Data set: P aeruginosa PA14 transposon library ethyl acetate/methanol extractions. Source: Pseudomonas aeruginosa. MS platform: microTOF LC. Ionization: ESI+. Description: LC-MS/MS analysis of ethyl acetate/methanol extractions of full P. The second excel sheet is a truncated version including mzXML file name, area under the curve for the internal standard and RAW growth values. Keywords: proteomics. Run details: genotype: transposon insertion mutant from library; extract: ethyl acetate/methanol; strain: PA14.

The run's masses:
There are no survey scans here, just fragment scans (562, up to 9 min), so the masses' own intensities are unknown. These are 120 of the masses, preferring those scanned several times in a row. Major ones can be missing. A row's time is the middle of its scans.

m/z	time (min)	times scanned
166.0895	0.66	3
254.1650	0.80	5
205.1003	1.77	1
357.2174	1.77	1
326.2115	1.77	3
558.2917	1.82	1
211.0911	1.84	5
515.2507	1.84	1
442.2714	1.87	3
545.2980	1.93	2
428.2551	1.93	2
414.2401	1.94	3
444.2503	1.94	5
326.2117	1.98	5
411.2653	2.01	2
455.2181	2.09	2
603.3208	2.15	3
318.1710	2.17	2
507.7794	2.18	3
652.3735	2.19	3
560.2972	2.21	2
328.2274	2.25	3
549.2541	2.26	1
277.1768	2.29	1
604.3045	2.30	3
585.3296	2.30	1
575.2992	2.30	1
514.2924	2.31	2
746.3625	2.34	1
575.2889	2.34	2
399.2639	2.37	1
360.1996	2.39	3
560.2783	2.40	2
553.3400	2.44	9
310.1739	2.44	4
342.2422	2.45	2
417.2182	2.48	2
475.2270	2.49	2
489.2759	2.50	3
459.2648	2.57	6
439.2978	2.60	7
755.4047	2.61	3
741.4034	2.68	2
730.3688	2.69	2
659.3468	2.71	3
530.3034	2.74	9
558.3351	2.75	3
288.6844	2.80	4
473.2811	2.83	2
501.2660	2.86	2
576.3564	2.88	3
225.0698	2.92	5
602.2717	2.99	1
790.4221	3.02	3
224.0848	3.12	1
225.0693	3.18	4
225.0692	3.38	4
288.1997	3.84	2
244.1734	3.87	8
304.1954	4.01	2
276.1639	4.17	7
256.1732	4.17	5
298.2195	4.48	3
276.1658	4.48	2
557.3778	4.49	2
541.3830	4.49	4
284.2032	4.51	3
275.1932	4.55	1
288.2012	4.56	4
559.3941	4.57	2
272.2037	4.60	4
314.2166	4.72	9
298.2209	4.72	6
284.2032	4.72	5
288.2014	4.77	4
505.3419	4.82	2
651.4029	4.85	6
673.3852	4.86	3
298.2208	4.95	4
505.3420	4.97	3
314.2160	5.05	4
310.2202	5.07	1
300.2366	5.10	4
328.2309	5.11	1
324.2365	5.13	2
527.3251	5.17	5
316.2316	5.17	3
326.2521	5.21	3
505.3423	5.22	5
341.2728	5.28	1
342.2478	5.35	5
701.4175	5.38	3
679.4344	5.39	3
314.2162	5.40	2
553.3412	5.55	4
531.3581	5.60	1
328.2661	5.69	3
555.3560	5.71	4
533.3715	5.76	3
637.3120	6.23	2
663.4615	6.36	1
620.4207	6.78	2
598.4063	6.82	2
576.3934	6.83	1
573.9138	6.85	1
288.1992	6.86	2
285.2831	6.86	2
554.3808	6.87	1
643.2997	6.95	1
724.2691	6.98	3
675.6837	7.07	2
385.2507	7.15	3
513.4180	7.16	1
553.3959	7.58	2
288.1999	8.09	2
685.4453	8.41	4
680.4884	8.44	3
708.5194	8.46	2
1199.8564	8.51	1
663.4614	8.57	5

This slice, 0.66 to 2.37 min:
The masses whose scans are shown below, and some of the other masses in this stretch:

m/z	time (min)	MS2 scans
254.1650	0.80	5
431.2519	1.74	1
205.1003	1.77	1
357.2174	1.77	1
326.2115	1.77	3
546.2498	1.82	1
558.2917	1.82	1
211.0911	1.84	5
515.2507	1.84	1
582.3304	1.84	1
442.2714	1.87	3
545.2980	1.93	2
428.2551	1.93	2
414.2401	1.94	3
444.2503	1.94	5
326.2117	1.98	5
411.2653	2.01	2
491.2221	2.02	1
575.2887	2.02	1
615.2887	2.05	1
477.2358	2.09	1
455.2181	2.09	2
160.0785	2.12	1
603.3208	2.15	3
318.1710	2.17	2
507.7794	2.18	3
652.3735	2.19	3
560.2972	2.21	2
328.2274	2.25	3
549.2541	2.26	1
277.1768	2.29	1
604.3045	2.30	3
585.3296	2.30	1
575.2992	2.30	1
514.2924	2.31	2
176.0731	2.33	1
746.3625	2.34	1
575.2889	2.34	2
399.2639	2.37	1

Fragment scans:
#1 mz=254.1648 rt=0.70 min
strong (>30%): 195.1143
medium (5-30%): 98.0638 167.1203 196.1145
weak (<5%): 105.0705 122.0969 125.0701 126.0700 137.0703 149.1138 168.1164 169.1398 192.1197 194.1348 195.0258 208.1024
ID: Ion C11H20N5O2+, likely [M+H]+ of C11H19N5O2; structure open. A better scan would help confirm this. Estimated probability 0.82.
Fragment ions: m/z 122.0969 C8H12N+; m/z 137.0703 C7H9N2O+; m/z 195.1143 C10H15N2O2+ (CH5N3 lost)
Candidates for C11H19N5O2 [M+H]+, with the chance of each: Verpacamide A, NC(N)=NCCCC1NC(=O)C2CCCN2C1=O: 39%; other: 61%

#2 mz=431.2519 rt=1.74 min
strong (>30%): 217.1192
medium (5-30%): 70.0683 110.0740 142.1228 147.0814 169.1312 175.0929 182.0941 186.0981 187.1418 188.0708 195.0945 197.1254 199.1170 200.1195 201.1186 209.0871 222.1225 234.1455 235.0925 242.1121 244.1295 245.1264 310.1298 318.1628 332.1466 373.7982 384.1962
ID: Ion C19H35N4O7+, likely [M+H]+ of C19H34N4O7; structure open. Estimated probability 0.86. Class: Polypeptides. A better scan would help confirm this.
Fragment ions: m/z 142.1228 C8H16NO+; m/z 147.0814 C10H11O+; m/z 187.1418 C9H19N2O2+; m/z 188.0708 C11H10NO2+; m/z 197.1254 C5H17N4O4+; m/z 199.1170 C8H15N4O2+; m/z 209.0871 C5H13N4O5+; m/z 217.1192 C9H17N2O4+; m/z 222.1225 C11H16N3O2+; m/z 234.1455 C9H20N3O4+; m/z 235.0925 C8H15N2O6+; m/z 242.1121 C10H16N3O4+; m/z 244.1295 C10H18N3O4+; m/z 245.1264 C9H17N4O4+; m/z 318.1628 C13H24N3O6+; m/z 332.1466 C13H22N3O7+ (C6H13N lost)

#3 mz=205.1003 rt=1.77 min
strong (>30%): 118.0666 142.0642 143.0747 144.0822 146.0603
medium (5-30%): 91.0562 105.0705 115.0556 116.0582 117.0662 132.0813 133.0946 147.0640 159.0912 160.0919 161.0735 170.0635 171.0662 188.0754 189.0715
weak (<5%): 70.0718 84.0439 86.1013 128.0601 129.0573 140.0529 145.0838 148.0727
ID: Tentatively Tryptophan, NC(Cc1c[nH]c2ccccc12)C(=O)O (C11H12N2O2, [M+H]+). Estimated probability 0.69.
Fragment ions: m/z 84.0439 C4H6NO+; m/z 105.0705 C8H9+; m/z 115.0556 C9H7+ (C2H6N2O2 lost); m/z 117.0662 C4H9N2O2+ (C7H4 lost); m/z 118.0666 C8H8N+ (C3H5NO2 lost); m/z 132.0813 C9H10N+ (C2H3NO2 lost); m/z 142.0642 C10H8N+ (CH5NO2 lost); m/z 144.0822 C10H10N+ (CH3NO2 lost); m/z 146.0603 C9H8NO+ (C2H5NO lost); m/z 159.0912 C10H11N2+ (CH2O2 lost)
Candidates for C11H12N2O2 [M+H]+, with the chance of each: Tryptophan, NC(Cc1c[nH]c2ccccc12)C(=O)O: 69%; other: 31%

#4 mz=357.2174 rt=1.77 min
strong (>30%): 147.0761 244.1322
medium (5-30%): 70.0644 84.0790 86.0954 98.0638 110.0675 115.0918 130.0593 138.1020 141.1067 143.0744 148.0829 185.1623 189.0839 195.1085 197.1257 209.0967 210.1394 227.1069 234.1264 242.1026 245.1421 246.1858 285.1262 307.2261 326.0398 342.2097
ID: Ion C16H29N4O5+, likely [M+H]+ of C16H28N4O5; structure open. A better scan would help confirm this. Estimated probability 0.78.
Fragment ions: m/z 70.0644 C4H8N+; m/z 84.0790 C5H10N+; m/z 86.0954 C5H12N+; m/z 130.0593 C4H8N3O2+; m/z 138.1020 C7H12N3+; m/z 147.0761 C5H11N2O3+; m/z 195.1085 C5H15N4O4+; m/z 197.1257 C5H17N4O4+; m/z 242.1026 C11H16NO5+; m/z 244.1322 C15H18NO2+; m/z 245.1421 C13H17N4O+
Candidates for C16H28N4O5 [M+H]+, with the chance of each: Ile-Pro-Gln, CCC(C)C(N)C(=O)N1CCCC1C(=O)NC(CCC(N)=O)C(=O)O: 9%; Leu-Pro-Gln, CC(C)CC(N)C(=O)N1CCCC1C(=O)NC(CCC(N)=O)C(=O)O: 6%; other: 85%

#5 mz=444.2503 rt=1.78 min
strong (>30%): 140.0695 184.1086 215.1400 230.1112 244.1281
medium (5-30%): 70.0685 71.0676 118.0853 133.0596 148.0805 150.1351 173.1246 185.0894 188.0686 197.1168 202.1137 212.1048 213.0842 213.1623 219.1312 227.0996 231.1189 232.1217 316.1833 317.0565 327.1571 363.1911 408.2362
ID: Ion C19H34N5O7+, likely [M+H]+ of C19H33N5O7; structure open. Estimated probability 0.86.
Fragment ions: m/z 118.0853 C5H12NO2+; m/z 133.0596 C4H9N2O3+; m/z 140.0695 C7H10NO2+; m/z 184.1086 C8H14N3O2+; m/z 197.1168 C11H17O3+; m/z 213.1623 C16H21+; m/z 215.1400 C10H19N2O3+; m/z 227.0996 C5H15N4O6+; m/z 232.1217 C11H14N5O+; m/z 244.1281 C10H18N3O4+; m/z 327.1571 C15H23N2O6+
Candidates for C19H33N5O7 [M+H]+, with the chance of each: CC(C)C(NC(=O)C1CCCN1C(=O)C(NC(=O)C(N)CCC(N)=O)C(C)O)C(=O)O (in silico): 14%; CC(C)C(NC(=O)C1CCCN1C(=O)C(CCC(N)=O)NC(=O)C(N)C(C)O)C(=O)O (in silico): 3%; other: 83%

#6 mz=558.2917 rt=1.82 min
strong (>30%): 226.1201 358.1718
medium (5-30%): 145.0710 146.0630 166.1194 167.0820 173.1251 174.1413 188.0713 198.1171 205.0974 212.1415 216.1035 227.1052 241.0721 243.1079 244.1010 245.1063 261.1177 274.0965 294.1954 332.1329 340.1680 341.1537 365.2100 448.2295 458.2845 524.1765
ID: Best ion formula, uncertain: C26H41N5NaO7+. This ion alone may not settle the call. Estimated probability 0.60.
Fragment ions: m/z 188.0713 C11H10NO2+; m/z 216.1035 C13H14NO2+; m/z 244.1010 C6H15N5NaO4+

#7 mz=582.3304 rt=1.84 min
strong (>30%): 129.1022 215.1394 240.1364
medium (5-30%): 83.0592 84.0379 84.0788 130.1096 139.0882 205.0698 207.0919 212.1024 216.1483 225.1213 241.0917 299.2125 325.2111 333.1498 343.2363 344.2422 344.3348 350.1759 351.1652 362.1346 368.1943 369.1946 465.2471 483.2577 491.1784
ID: Ion C26H44N7O8+, likely [M+H]+ of C26H43N7O8; structure open. A better scan would help confirm this. Estimated probability 0.86.
Fragment ions: m/z 83.0592 C4H7N2+; m/z 129.1022 C6H13N2O+; m/z 139.0882 C7H11N2O+; m/z 207.0919 C14H11N2+; m/z 212.1024 C9H14N3O3+; m/z 215.1394 C10H19N2O3+; m/z 216.1483 C13H18N3+; m/z 299.2125 C19H27N2O+; m/z 333.1498 C11H21N6O6+; m/z 350.1759 C11H24N7O6+; m/z 368.1943 C16H26N5O5+; m/z 483.2577 C21H35N6O7+ (C5H9NO lost)

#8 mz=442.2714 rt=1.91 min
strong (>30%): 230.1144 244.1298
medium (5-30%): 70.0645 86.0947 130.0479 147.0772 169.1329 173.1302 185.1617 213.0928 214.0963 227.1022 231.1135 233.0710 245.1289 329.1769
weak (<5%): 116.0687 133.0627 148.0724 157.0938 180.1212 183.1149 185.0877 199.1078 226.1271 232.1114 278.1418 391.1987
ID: Ion C20H36N5O6+, likely [M+H]+ of C20H35N5O6; structure open. Estimated probability 0.83.
Fragment ions: m/z 70.0645 C4H8N+; m/z 86.0947 C5H12N+; m/z 147.0772 C5H11N2O3+; m/z 169.1329 C9H17N2O+; m/z 173.1302 C8H17N2O2+; m/z 213.0928 C14H13O2+; m/z 227.1022 C10H15N2O4+; m/z 230.1144 C9H16N3O4+; m/z 231.1135 C13H15N2O2+; m/z 233.0710 C15H9N2O+; m/z 244.1298 C10H18N3O4+
Candidates for C20H35N5O6 [M+H]+, with the chance of each: CCC(C)C(N)C(=O)NC(C(=O)N1CCCC1C(=O)NC(CC(N)=O)C(=O)O)C(C)C (in silico): 6%; CC(C)CC(N)C(=O)NC(C(=O)N1CCCC1C(=O)NC(CC(N)=O)C(=O)O)C(C)C (in silico): 4%; other: 90%

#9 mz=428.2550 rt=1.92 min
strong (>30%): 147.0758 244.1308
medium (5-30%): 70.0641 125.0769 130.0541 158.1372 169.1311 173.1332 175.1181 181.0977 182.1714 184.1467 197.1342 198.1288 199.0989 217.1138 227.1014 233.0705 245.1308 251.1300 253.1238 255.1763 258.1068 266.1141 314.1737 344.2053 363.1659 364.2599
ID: Ion C19H34N5O6+, likely [M+H]+ of C19H33N5O6; structure open. Estimated probability 0.85. Class: Polypeptides. A better scan would help confirm this.
Fragment ions: m/z 70.0641 C4H8N+; m/z 147.0758 C5H11N2O3+; m/z 173.1332 C13H17+; m/z 175.1181 C6H15N4O2+; m/z 181.0977 C9H13N2O2+; m/z 197.1342 C15H17+; m/z 198.1288 C14H16N+; m/z 199.0989 C11H11N4+; m/z 227.1014 C10H15N2O4+; m/z 233.0705 C15H9N2O+; m/z 244.1308 C10H18N3O4+; m/z 258.1068 C10H16N3O5+; m/z 266.1141 C12H16N3O4+
Candidates for C19H33N5O6 [M+H]+, with the chance of each: CCC(C)C(NC(=O)C(C)N)C(=O)N1CCCC1C(=O)NC(CCC(N)=O)C(=O)O (in silico): 11%; CC(C)CC(NC(=O)C(C)N)C(=O)N1CCCC1C(=O)NC(CCC(N)=O)C(=O)O (in silico): 7%; other: 82%

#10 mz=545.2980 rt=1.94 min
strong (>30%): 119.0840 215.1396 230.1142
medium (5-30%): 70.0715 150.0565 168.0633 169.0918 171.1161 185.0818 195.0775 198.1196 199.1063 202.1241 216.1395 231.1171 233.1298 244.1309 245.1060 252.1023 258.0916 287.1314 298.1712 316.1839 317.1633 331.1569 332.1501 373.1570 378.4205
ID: Ion C23H41N6O9+, likely [M+H]+ of C23H40N6O9; structure open. Estimated probability 0.89. Class: Carboxylic acids and derivatives. A better scan would help confirm this.
Fragment ions: m/z 119.0840 C9H11+; m/z 150.0565 C8H8NO2+; m/z 171.1161 C13H15+; m/z 195.0775 C9H11N2O3+; m/z 202.1241 C13H16NO+; m/z 215.1396 C10H19N2O3+; m/z 216.1395 C14H18NO+; m/z 230.1142 C9H16N3O4+; m/z 252.1023 C16H14NO2+; m/z 298.1712 C9H24N5O6+; m/z 331.1569 C8H23N6O8+; m/z 373.1570 C16H25N2O8+
Candidates for C23H40N6O9 [M+H]+, with the chance of each: CC(C)C(NC(=O)C1CCCN1C(=O)C(NC(=O)C(CCC(N)=O)NC(=O)C(N)C(C)O)C(C)O)C(=O)O (in silico): 18%; other: 82%

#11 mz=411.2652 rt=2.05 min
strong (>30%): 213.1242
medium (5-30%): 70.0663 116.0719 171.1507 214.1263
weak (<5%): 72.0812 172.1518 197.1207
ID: Likely CC(C)C(N)C(=O)NC(C(=O)N1CCCC1C(=O)N1CCCC1C(=O)O)C(C)C or a close isomer (C20H34N4O5, [M+H]+). Estimated probability 0.77.
Fragment ions: m/z 70.0663 C4H8N+; m/z 72.0812 C4H10N+; m/z 116.0719 C5H10NO2+; m/z 171.1507 C9H19N2O+; m/z 213.1242 C10H17N2O3+

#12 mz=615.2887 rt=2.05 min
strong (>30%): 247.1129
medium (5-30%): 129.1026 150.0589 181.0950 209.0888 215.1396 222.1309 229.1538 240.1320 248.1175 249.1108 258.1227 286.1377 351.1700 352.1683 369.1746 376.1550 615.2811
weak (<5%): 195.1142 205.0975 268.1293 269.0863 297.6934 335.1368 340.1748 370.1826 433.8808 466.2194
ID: Ion C26H43N6O9S+, likely [M+H]+ of C26H42N6O9S; structure open. A better scan would help confirm this. Estimated probability 0.75.
Fragment ions: m/z 129.1026 C6H13N2O+; m/z 150.0589 C5H12NO2S+; m/z 209.0888 C5H13N4O5+; m/z 215.1396 C10H19N2O3+; m/z 229.1538 C11H21N2O3+; m/z 615.2811 precursor
Candidates for C26H42N6O9S [M+H]+, with the chance of each: CSCCC(NC(=O)C1CCCN1C(=O)C(CCC(=O)O)NC(=O)C(CCCCN)NC(=O)C1CCC(=O)N1)C(=O)O (in silico): 17%; other: 83%

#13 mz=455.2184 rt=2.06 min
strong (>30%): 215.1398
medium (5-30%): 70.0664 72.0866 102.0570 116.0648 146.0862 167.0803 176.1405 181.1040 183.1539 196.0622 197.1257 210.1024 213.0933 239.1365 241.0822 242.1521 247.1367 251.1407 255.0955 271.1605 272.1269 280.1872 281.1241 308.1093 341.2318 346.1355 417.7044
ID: Ion C20H31N4O8+, likely [M+H]+ of C20H30N4O8; structure open. A better scan would help confirm this. Estimated probability 0.84.
Fragment ions: m/z 70.0664 C4H8N+; m/z 167.0803 C8H11N2O2+; m/z 196.0622 C9H10NO4+; m/z 197.1257 C5H17N4O4+; m/z 210.1024 C13H12N3+; m/z 213.0933 C14H13O2+; m/z 215.1398 C10H19N2O3+; m/z 241.0822 C10H13N2O5+; m/z 271.1605 C8H23N4O6+; m/z 280.1872 C11H26N3O5+
Candidates for C20H30N4O8 [M+H]+, with the chance of each: CC(C)C(NC(=O)C1CCCN1C(=O)C(CCC(=O)O)NC(=O)C1CCC(=O)N1)C(=O)O (in silico): 13%; other: 87%

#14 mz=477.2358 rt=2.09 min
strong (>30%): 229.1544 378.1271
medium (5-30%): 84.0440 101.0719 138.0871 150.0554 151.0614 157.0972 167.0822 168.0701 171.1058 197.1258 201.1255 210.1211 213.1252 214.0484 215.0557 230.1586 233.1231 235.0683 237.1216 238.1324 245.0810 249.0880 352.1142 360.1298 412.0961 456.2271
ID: Ion C20H37N4O7S+, likely [M+H]+ of C20H36N4O7S; structure open. A better scan would help confirm this. Estimated probability 0.80.
Fragment ions: m/z 84.0440 C4H6NO+; m/z 101.0719 C4H9N2O+; m/z 138.0871 C3H12N3O3+; m/z 150.0554 C8H8NO2+; m/z 157.0972 C7H13N2O2+; m/z 167.0822 C8H11N2O2+; m/z 168.0701 C5H14NO3S+; m/z 197.1258 C5H17N4O4+; m/z 229.1544 C11H21N2O3+; m/z 235.0683 C6H11N4O6+; m/z 238.1324 C15H16N3+; m/z 352.1142 C12H22N3O7S+
Candidates for C20H36N4O7S [M+H]+, with the chance of each: CCC(C)C(NC(=O)C1CCCN1C(=O)C(CCS(C)=O)NC(=O)C(N)C(C)O)C(=O)O (in silico): 7%; CC(C)CC(NC(=O)C1CCCN1C(=O)C(CCS(C)=O)NC(=O)C(N)C(C)O)C(=O)O (in silico): 3%; other: 90%

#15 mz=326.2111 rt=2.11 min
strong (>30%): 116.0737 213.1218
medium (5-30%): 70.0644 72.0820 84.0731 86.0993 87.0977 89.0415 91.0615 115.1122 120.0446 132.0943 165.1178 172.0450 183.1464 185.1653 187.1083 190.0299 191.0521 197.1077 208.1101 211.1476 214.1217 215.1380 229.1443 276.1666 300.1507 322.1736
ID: Ion C16H28N3O4+, likely [M+H]+ of C16H27N3O4; structure open. A better scan would help confirm this. Estimated probability 0.71.
Fragment ions: m/z 70.0644 C4H8N+; m/z 72.0820 C4H10N+; m/z 115.1122 C7H15O+; m/z 120.0446 C7H6NO+; m/z 185.1653 C10H21N2O+; m/z 187.1083 C8H15N2O3+; m/z 197.1077 C13H13N2+; m/z 213.1218 C10H17N2O3+; m/z 214.1217 C14H16NO+; m/z 215.1380 C10H19N2O3+; m/z 229.1443 C12H21O4+ (C4H7N3 lost)
Candidates for C16H27N3O4 [M+H]+, with the chance of each: Ile-Pro-Pro, CCC(C)C(N)C(=O)N1CCCC1C(=O)N1CCCC1C(=O)O: 14%; Pro-Pro-Ile, CCC(C)C(NC(=O)C1CCCN1C(=O)C1CCCN1)C(=O)O: 8%; Pro-Ile-Pro, CCC(C)C(NC(=O)C1CCCN1)C(=O)N1CCCC1C(=O)O: 7%; Pro-Leu-Pro, CC(C)CC(NC(=O)C1CCCN1)C(=O)N1CCCC1C(=O)O: 4%; CC(C)C(NC(=O)C1CCN(C(=O)C2CCCN2)CC1)C(=O)O: 4%; other: 63%

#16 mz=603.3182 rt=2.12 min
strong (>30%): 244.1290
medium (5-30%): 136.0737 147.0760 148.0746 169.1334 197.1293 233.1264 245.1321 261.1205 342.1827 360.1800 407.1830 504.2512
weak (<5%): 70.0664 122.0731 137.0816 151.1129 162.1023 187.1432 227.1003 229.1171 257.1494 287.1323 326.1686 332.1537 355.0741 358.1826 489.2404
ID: Likely CC(C)C(N)C(=O)N1CCCC1C(=O)NC(Cc1ccc(O)cc1)C(=O)N1CCCC1C(=O)NC(CCC(N)=O)C(=O)O or a close isomer (C29H42N6O8, [M+H]+). Estimated probability 0.74. Class: Polypeptides.
Fragment ions: m/z 147.0760 C5H11N2O3+; m/z 148.0746 C9H10NO+; m/z 169.1334 C9H17N2O+; m/z 197.1293 C10H17N2O2+; m/z 244.1290 C10H18N3O4+; m/z 342.1827 C19H24N3O3+; m/z 504.2512 C24H34N5O7+ (C5H9NO lost)

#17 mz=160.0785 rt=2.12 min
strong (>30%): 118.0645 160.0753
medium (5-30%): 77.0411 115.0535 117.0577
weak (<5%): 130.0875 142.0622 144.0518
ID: Ion C10H10NO+, likely [M+H]+ of C10H9NO; structure open. Estimated probability 0.86.
Fragment ions: m/z 115.0535 C9H7+ (CH3NO lost); m/z 118.0645 C8H8N+ (C2H2O lost); m/z 160.0753 precursor

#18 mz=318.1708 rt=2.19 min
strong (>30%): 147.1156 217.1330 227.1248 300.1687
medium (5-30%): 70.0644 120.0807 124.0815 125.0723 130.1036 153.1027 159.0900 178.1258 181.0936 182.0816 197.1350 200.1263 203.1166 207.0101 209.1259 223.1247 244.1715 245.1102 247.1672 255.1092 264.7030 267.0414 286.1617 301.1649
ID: Best ion formula, uncertain: C18H24NO4+. A better scan would help confirm this. Much of the strong signal is not assigned to this ion.

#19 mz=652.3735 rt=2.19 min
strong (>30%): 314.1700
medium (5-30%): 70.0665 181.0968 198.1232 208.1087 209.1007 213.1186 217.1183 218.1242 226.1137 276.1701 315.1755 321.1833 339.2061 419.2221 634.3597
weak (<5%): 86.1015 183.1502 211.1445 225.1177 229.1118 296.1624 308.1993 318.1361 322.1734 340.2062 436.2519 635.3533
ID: Ion C30H50N7O9+, likely [M+H]+ of C30H49N7O9; structure open. Estimated probability 0.87. Class: Polypeptides.
Fragment ions: m/z 70.0665 C4H8N+; m/z 181.0968 C9H13N2O2+; m/z 198.1232 C9H16N3O2+; m/z 208.1087 C10H14N3O2+; m/z 211.1445 C11H19N2O2+; m/z 213.1186 C5H17N4O5+; m/z 226.1137 C5H16N5O5+; m/z 276.1701 C15H22N3O2+; m/z 634.3597 C30H48N7O8+ (H2O lost)
Candidates for C30H49N7O9 [M+H]+, with the chance of each: CC(C)CC(NC(=O)C1CCCN1C(=O)C(N)CCC(N)=O)C(=O)N1CCCC1C(=O)N1CCCC1C(=O)NC(C(=O)O)C(C)O (in silico): 13%; other: 87%

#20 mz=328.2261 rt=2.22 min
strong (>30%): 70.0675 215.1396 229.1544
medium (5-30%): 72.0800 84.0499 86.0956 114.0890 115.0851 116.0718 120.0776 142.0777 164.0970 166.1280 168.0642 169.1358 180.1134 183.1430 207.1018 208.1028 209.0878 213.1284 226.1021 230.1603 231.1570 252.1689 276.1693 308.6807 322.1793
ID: Best ion formula, uncertain: C16H30N3O4+. Estimated probability 0.58.
Fragment ions: m/z 72.0800 C4H10N+; m/z 86.0956 C5H12N+; m/z 115.0851 C5H11N2O+; m/z 116.0718 C5H10NO2+; m/z 120.0776 C3H10N3O2+; m/z 168.0642 C8H10NO3+; m/z 180.1134 C9H14N3O+; m/z 213.1284 C15H17O+; m/z 215.1396 C10H19N2O3+; m/z 229.1544 C11H21N2O3+ (C5H9NO lost); m/z 252.1689 C13H22N3O2+ (C3H8O2 lost); m/z 276.1693 C15H22N3O2+
Candidates for C16H29N3O4 [M+H]+, with the chance of each: CCC(C)C(NC(=O)C1CCCN1C(=O)C(N)C(C)C)C(=O)O: 21%; Diprotin B, CC(C)CC(NC(=O)C1CCCN1C(=O)C(N)C(C)C)C(=O)O: 10%; Ile-Pro-Val, CCC(C)C(N)C(=O)N1CCCC1C(=O)NC(C(=O)O)C(C)C: 6%; other: 63%

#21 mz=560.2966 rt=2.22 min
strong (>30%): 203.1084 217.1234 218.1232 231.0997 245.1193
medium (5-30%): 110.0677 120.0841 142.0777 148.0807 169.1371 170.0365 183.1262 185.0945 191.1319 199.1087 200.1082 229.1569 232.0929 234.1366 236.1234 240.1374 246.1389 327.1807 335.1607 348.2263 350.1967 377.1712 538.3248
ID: Ion C24H42N5O10+, likely [M+H]+ of C24H41N5O10; structure open. Estimated probability 0.92. Class: Polypeptides. A better scan would help confirm this.
Fragment ions: m/z 199.1087 C9H15N2O3+; m/z 200.1082 C13H14NO+; m/z 203.1084 C13H15O2+; m/z 217.1234 C14H17O2+; m/z 218.1232 C7H16N5O3+; m/z 232.0929 C8H14N3O5+; m/z 234.1366 C11H16N5O+; m/z 236.1234 C8H18N3O5+; m/z 240.1374 C16H18NO+; m/z 327.1807 C17H27O6+; m/z 350.1967 C19H28NO5+
Candidates for C24H41N5O10 [M+H]+, with the chance of each: CCC(C)C(NC(=O)C(CCC(=O)O)NC(=O)C(N)C(C)O)C(=O)N1CCCC1C(=O)NC(C(=O)O)C(C)O (in silico): 11%; CC(C)CC(NC(=O)C(CCC(=O)O)NC(=O)C(N)C(C)O)C(=O)N1CCCC1C(=O)NC(C(=O)O)C(C)O (in silico): 7%; other: 82%

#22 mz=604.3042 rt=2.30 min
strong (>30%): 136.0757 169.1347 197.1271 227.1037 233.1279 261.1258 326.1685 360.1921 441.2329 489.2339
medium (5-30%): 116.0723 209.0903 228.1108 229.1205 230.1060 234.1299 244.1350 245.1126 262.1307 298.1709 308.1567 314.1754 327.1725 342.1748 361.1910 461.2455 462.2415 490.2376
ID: Likely beta-casochemotide-1, CC(C)C(NC(=O)C1CCCN1C(=O)C(N)Cc1ccc(O)cc1)C(=O)NC(CCC(=O)O)C(=O)N1CCCC1C(=O)O or a close isomer (C29H41N5O9, [M+H]+). Estimated probability 0.72. Class: Polypeptides.
Fragment ions: m/z 116.0723 C5H10NO2+; m/z 136.0757 C8H10NO+; m/z 169.1347 C9H17N2O+; m/z 227.1037 C10H15N2O4+; m/z 230.1060 C11H12N5O+; m/z 233.1279 C13H17N2O2+; m/z 244.1350 C15H18NO2+; m/z 245.1126 C10H17N2O5+; m/z 298.1709 C9H24N5O6+; m/z 308.1567 C10H22N5O6+; m/z 314.1754 C19H24NO3+; m/z 489.2339 C24H33N4O7+

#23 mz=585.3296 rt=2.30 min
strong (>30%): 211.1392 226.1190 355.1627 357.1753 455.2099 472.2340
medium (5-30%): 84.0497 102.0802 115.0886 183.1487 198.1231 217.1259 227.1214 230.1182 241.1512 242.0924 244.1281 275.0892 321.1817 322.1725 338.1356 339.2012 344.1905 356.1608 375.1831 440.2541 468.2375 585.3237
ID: Ion C26H45N6O9+, likely [M+H]+ of C26H44N6O9; structure open. A better scan would help confirm this. Estimated probability 0.85.
Fragment ions: m/z 183.1487 C10H19N2O+; m/z 198.1231 C9H16N3O2+; m/z 211.1392 C6H19N4O4+; m/z 226.1190 C10H16N3O3+; m/z 230.1182 C14H16NO2+; m/z 241.1512 C7H21N4O5+; m/z 242.0924 C13H12N3O2+; m/z 244.1281 C10H18N3O4+; m/z 338.1356 C15H20N3O6+; m/z 355.1627 C15H23N4O6+; m/z 455.2099 C20H31N4O8+; m/z 468.2375 C22H34N3O8+; m/z 472.2340 C21H34N3O9+; m/z 585.3237 precursor
Candidates for C26H44N6O9 [M+H]+, with the chance of each: CCC(C)C(N)C(=O)N1CCCC1C(=O)NC(CCC(N)=O)C(=O)NC(CCC(=O)O)C(=O)NC(C(=O)O)C(C)C (in silico): 6%; CC(C)CC(N)C(=O)N1CCCC1C(=O)NC(CCC(N)=O)C(=O)NC(CCC(=O)O)C(=O)NC(C(=O)O)C(C)C (in silico): 4%; other: 90%

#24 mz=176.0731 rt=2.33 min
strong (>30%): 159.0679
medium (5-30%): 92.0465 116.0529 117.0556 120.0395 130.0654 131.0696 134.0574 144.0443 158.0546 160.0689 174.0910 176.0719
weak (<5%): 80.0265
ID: Ion C10H10NO2+, likely [M+H]+ of C10H9NO2; structure open. A better scan would help confirm this. Estimated probability 0.78.
Fragment ions: m/z 130.0654 C9H8N+ (CH2O2 lost); m/z 144.0443 C9H6NO+ (CH4O lost); m/z 176.0719 precursor
Candidates for C10H9NO2 [M+H]+, with the chance of each: Cc1cc(O)c2ccccc2[n+]1[O-] (in silico): 10%; other: 90%

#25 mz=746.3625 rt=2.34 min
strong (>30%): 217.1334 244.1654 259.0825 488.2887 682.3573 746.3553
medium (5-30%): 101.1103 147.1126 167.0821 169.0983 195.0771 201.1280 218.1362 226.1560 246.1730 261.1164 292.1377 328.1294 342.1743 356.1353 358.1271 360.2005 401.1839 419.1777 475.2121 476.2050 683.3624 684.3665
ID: Ion C35H52N7O9S+, likely [M+H]+ of C35H51N7O9S; structure open. A better scan would help confirm this. Estimated probability 0.80.
Fragment ions: m/z 147.1126 C6H15N2O2+; m/z 167.0821 C8H11N2O2+; m/z 169.0983 C8H13N2O2+; m/z 195.0771 C9H11N2O3+; m/z 201.1280 C14H17O+; m/z 217.1334 C13H17N2O+; m/z 226.1560 C11H20N3O2+; m/z 244.1654 C11H22N3O3+; m/z 746.3553 precursor
Candidates for C35H51N7O9S [M+H]+, with the chance of each: CS(=O)CCC(NC(=O)C1CCC(=O)N1)C(=O)N1CCCC1C(=O)NC(Cc1ccccc1)C(=O)N1CCCC1C(=O)NC(CCCCN)C(=O)O (in silico): 16%; other: 84%

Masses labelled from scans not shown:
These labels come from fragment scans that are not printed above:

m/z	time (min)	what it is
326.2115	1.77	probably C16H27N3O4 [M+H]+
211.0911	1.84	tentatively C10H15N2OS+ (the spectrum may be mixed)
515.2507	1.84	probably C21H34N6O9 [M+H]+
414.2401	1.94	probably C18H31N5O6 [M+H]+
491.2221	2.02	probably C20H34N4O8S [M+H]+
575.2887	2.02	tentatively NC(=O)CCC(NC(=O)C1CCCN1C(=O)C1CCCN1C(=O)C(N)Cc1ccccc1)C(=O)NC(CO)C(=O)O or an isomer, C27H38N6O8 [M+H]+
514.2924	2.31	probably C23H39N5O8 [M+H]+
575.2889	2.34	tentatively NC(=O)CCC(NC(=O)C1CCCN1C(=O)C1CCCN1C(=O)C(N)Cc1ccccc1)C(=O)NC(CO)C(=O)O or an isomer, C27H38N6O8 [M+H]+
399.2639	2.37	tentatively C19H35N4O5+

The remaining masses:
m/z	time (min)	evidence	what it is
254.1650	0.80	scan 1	probably C11H19N5O2 [M+H]+
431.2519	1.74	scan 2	probably C19H34N4O7 [M+H]+
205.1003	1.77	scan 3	tentatively Tryptophan, C11H12N2O2 [M+H]+
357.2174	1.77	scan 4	probably C16H28N4O5 [M+H]+
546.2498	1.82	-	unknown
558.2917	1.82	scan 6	tentatively C26H41N5NaO7+
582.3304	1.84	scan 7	probably C26H43N7O8 [M+H]+
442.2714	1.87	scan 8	probably C20H35N5O6 [M+H]+
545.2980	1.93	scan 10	probably C23H40N6O9 [M+H]+
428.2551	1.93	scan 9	probably C19H33N5O6 [M+H]+
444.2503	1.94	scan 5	probably C19H33N5O7 [M+H]+
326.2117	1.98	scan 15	probably C16H27N3O4 [M+H]+
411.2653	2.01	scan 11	likely CC(C)C(N)C(=O)NC(C(=O)N1CCCC1C(=O)N1CCCC1C(=O)O)C(C)C or an isomer, C20H34N4O5 [M+H]+
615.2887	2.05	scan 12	probably C26H42N6O9S [M+H]+
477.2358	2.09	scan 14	probably C20H36N4O7S [M+H]+
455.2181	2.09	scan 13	probably C20H30N4O8 [M+H]+
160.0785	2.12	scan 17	probably C10H9NO [M+H]+
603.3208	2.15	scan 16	likely CC(C)C(N)C(=O)N1CCCC1C(=O)NC(Cc1ccc(O)cc1)C(=O)N1CCCC1C(=O)NC(CCC(N)=O)C(=O)O or an isomer, C29H42N6O8 [M+H]+
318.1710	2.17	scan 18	tentatively C18H24NO4+ (the spectrum may be mixed)
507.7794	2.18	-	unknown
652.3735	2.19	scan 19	probably C30H49N7O9 [M+H]+
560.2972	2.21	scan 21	probably C24H41N5O10 [M+H]+
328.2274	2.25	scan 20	tentatively C16H30N3O4+
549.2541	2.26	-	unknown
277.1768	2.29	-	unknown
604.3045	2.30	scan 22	likely beta-casochemotide-1 or an isomer, C29H41N5O9 [M+H]+
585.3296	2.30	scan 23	probably C26H44N6O9 [M+H]+
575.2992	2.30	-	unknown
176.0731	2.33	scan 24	probably C10H9NO2 [M+H]+
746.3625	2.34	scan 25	probably C35H51N7O9S [M+H]+